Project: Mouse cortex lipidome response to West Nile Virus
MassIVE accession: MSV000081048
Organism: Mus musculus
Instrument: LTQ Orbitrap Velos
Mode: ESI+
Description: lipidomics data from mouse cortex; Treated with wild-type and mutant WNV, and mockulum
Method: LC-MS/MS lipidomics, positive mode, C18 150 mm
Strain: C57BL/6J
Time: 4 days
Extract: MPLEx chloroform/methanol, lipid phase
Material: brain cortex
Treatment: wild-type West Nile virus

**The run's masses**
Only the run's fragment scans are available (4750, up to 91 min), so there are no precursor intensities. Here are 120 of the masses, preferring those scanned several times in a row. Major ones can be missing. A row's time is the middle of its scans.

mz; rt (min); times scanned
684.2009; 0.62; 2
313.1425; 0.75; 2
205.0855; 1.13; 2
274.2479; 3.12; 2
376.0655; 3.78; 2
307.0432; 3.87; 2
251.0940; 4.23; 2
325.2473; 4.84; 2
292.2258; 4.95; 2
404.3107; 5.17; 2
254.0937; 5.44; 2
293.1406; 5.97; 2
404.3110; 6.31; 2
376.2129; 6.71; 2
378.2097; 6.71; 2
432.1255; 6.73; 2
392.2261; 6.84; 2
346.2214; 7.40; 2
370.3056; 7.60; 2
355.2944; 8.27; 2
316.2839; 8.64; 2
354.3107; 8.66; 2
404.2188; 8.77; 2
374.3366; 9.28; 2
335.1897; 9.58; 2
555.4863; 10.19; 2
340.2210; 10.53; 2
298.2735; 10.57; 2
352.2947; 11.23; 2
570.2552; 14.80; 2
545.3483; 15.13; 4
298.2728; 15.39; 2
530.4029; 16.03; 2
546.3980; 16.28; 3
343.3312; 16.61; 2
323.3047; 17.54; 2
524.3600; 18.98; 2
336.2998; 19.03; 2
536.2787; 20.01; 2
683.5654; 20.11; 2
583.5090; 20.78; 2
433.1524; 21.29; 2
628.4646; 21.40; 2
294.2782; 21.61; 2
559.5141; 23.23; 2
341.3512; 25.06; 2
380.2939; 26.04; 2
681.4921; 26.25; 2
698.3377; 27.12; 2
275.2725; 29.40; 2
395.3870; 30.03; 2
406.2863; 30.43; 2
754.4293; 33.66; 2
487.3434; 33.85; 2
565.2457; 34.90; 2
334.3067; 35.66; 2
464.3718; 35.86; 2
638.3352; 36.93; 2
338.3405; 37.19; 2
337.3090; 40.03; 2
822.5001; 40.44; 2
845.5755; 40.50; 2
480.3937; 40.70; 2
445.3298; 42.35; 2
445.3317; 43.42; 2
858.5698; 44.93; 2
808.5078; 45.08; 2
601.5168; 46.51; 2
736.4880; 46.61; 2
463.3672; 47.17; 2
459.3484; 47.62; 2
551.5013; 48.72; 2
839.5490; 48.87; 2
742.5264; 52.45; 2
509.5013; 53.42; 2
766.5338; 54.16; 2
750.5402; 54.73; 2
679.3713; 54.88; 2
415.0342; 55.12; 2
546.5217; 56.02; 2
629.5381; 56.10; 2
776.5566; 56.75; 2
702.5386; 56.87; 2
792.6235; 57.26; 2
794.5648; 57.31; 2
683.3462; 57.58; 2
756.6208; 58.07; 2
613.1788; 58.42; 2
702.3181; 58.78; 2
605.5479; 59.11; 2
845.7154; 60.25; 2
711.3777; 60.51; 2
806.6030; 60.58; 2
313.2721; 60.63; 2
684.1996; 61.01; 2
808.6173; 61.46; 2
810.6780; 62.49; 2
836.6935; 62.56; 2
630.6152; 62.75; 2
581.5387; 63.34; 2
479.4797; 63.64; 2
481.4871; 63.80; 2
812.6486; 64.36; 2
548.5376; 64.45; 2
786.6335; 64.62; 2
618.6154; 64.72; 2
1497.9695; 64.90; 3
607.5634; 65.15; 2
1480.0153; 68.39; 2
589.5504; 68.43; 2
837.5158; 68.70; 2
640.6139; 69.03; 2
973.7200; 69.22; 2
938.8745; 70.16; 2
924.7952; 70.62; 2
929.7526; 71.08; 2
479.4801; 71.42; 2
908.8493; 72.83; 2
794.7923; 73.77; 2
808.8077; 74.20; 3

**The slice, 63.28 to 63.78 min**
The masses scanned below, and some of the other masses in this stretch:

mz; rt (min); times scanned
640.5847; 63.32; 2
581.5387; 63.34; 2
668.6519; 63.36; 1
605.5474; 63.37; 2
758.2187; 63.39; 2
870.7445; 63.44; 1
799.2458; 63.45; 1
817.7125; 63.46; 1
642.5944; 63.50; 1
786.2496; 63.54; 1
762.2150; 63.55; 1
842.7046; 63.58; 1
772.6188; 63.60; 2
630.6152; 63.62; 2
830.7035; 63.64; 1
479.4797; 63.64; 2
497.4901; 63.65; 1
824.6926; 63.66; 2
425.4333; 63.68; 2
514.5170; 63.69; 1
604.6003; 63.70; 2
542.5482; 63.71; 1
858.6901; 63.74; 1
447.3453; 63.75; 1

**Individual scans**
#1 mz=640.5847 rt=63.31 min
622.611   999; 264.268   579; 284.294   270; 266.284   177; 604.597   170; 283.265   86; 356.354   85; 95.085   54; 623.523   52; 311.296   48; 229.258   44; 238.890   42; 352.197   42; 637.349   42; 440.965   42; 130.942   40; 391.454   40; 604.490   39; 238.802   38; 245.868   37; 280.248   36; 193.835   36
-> Tentative composition C39H78NO5+. A better scan would help confirm this.

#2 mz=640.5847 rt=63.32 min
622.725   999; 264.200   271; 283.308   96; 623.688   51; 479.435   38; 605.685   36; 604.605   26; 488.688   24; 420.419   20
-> Tentative composition C39H78NO5+. Some main peaks are unassigned, so the spectrum may be mixed.

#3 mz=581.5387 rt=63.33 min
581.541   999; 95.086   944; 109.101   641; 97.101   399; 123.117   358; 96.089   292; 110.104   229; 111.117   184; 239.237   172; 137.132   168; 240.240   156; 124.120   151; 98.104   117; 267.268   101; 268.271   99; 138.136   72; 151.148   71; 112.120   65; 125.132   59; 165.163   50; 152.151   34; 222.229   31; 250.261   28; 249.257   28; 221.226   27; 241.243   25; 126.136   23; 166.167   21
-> Tentative composition C37H71O4+. What was isolated is the M+2 isotope of that ion. Confidence 0.61.

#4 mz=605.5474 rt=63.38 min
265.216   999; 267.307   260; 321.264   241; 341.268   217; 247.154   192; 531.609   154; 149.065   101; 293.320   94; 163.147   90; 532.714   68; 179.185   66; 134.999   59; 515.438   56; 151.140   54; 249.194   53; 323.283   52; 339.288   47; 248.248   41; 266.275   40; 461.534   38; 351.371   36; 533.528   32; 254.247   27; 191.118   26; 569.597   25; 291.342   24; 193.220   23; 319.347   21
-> Tentative composition C39H73O4+. Confidence 0.84.
Peaks:
163.147 C12H19+
265.216 C17H29O2+
293.320 C21H41+
339.288 C21H39O3+
341.268 C20H37O4+

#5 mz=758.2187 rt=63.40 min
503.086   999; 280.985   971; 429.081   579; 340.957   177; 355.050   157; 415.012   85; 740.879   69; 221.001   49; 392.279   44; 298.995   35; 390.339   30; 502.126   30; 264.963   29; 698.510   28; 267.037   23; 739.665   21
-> Reads as siloxane background ion. A better scan would help confirm this. Confidence 0.93.

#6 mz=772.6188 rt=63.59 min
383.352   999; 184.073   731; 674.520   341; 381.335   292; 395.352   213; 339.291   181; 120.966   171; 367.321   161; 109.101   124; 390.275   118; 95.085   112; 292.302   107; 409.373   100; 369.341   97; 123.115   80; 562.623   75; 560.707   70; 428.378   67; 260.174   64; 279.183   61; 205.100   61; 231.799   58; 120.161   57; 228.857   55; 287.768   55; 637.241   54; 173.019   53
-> Level 3: PC O-36:2 | C44H86NO7P | [M+H]+. Only the total of carbons and double bonds is known.
Peaks:
95.085 C7H11+
109.101 C8H13+
184.073 C5H15NO4P+
205.100 C16H13+
339.291 C24H37N+•
367.321 C23H43O3+
381.335 C24H45O3+
383.352 C24H47O3+
390.275 C20H41NO4P+
395.352 C25H47O3+

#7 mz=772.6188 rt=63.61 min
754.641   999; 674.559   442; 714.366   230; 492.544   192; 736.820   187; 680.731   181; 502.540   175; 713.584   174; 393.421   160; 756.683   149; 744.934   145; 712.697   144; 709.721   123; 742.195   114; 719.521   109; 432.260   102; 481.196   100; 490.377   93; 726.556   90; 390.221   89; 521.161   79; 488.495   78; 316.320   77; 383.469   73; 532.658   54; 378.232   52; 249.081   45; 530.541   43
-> Composition C44H87NO7P+; not identified further. A better scan would help confirm this.

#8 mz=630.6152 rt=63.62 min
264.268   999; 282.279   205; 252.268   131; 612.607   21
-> Tentatively the lipid Cer 42:2;O2 (C42H81NO3, [M+H-H2O]+). Confidence 0.51.
Peaks:
252.268 C17H34N+
264.268 C18H34N+
282.279 C18H36NO+

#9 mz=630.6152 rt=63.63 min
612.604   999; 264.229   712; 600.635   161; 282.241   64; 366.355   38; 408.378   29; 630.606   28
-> Tentatively the lipid Cer 42:2;O2 (C42H81NO3, [M+H-H2O]+). A better scan would help confirm this. Confidence 0.63.
Peaks:
612.604 C42H78NO+ (H2O lost)

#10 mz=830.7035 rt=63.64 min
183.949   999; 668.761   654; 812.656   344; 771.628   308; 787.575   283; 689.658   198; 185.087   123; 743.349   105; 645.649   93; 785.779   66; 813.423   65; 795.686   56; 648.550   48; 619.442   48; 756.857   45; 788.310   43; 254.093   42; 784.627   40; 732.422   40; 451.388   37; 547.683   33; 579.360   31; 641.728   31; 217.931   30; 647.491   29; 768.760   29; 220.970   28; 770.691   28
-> Tentative composition C48H96NO9+. A better scan would help confirm this. Some main peaks are unassigned, so the spectrum may be mixed.

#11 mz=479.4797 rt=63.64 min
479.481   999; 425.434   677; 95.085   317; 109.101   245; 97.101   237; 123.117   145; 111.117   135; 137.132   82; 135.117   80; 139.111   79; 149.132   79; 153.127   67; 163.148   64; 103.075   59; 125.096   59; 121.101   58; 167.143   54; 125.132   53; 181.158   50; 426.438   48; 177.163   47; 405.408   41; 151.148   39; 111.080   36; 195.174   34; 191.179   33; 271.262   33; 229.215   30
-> Tentative composition C32H63O2+. Confidence 0.58.
Peaks:
95.085 C7H11+
97.101 C7H13+
103.075 C5H11O2+
109.101 C8H13+
111.080 C7H11O+
111.117 C8H15+
121.101 C9H13+
123.117 C9H15+
125.096 C8H13O+
125.132 C9H17+
135.117 C10H15+
137.132 C10H17+
139.111 C9H15O+
149.132 C11H17+
151.148 C11H19+
153.127 C10H17O+
163.148 C12H19+
167.143 C11H19O+
177.163 C13H21+
181.158 C12H21O+
191.179 C14H23+
195.174 C13H23O+
229.215 C14H29O2+
271.262 C17H35O2+
405.408 C28H53O+ (C4H10O lost)
425.434 C28H57O2+ (C4H6 lost)
479.481 C32H63O2+ precursor

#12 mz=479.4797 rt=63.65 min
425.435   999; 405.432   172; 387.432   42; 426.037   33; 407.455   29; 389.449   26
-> Tentative composition C32H63O2+. A better scan would help confirm this. Confidence 0.74.
Peaks:
425.435 C28H57O2+ (C4H6 lost)

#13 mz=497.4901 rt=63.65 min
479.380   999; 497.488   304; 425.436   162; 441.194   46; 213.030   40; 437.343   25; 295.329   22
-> Tentative composition C32H65O3+. A better scan would help confirm this. Some main peaks are unassigned, so the spectrum may be mixed.

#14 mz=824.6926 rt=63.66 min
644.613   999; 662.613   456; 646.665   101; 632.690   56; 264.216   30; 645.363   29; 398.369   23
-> [M+H]+ of HexCer 43:2;O2, C49H93NO8. A better scan would help confirm this. Confidence 0.92.
Peaks:
644.613 C46H78N+

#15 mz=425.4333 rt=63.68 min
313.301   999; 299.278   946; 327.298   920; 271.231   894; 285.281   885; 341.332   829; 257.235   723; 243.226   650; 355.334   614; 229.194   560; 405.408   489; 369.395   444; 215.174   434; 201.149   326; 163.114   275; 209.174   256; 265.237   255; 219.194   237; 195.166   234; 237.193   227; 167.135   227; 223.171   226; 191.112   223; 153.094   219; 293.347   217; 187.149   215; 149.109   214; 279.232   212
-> Tentative composition C28H57O2+. Some main peaks are unassigned, so the spectrum may be mixed.

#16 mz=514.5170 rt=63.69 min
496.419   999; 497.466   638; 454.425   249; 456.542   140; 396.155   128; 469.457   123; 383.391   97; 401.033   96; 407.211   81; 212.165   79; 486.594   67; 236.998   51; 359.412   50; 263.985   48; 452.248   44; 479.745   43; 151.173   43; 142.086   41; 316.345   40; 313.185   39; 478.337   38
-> Tentative composition C32H68NO3+. A better scan would help confirm this. Some main peaks are unassigned, so the spectrum may be mixed.

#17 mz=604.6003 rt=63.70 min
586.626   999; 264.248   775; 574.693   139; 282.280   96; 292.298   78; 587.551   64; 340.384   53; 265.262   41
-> Tentative composition C40H78NO2+. A better scan would help confirm this. Some main peaks are unassigned, so the spectrum may be mixed.

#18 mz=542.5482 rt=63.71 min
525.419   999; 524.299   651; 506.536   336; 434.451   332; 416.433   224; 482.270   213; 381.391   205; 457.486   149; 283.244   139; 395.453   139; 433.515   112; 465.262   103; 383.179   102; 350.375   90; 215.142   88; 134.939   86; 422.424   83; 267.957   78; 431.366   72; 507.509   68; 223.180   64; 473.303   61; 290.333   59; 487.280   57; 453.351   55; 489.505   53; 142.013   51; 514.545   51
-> Tentative composition C34H72NO3+. A better scan would help confirm this. Some main peaks are unassigned, so the spectrum may be mixed.

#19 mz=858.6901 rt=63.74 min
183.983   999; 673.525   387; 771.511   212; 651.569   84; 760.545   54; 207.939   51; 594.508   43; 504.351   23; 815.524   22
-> Tentative composition C49H97NO8P+. A better scan would help confirm this. Some main peaks are unassigned, so the spectrum may be mixed.

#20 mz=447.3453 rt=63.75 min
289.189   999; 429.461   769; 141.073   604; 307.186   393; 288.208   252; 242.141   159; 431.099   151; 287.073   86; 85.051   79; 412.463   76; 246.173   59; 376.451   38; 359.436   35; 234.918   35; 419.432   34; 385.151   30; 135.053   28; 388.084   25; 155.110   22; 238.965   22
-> Tentative composition C28H47O4+. A better scan would help confirm this. Some main peaks are unassigned, so the spectrum may be mixed.

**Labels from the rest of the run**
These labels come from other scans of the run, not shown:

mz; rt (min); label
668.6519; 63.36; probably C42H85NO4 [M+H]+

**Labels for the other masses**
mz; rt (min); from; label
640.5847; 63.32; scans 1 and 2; tentatively C39H78NO5+
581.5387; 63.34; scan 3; perhaps an isotope peak of C37H71O4+
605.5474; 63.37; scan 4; tentatively C39H73O4+
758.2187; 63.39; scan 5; probably a siloxane background ion
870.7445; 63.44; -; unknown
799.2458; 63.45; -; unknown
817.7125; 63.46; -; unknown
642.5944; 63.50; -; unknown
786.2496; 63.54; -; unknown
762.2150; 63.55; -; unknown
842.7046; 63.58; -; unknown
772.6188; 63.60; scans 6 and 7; PC O-36:2, C44H86NO7P [M+H]+
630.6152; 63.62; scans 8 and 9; tentatively Cer 42:2;O2, C42H81NO3 [M+H-H2O]+
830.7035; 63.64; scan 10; tentatively C48H96NO9+ (the spectrum may be mixed)
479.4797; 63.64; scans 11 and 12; tentatively C32H63O2+
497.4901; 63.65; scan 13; tentatively C32H65O3+ (the spectrum may be mixed)
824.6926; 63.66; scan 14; likely HexCer 43:2;O2, C49H93NO8 [M+H]+
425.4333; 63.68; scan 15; tentatively C28H57O2+ (the spectrum may be mixed)
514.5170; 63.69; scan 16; tentatively C32H68NO3+ (the spectrum may be mixed)
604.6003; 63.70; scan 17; tentatively C40H78NO2+ (the spectrum may be mixed)
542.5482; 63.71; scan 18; tentatively C34H72NO3+ (the spectrum may be mixed)
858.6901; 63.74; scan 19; tentatively C49H97NO8P+ (the spectrum may be mixed)
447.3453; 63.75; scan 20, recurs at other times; tentatively C28H47O4+ (the spectrum may be mixed) (perhaps background, or a peak's tail)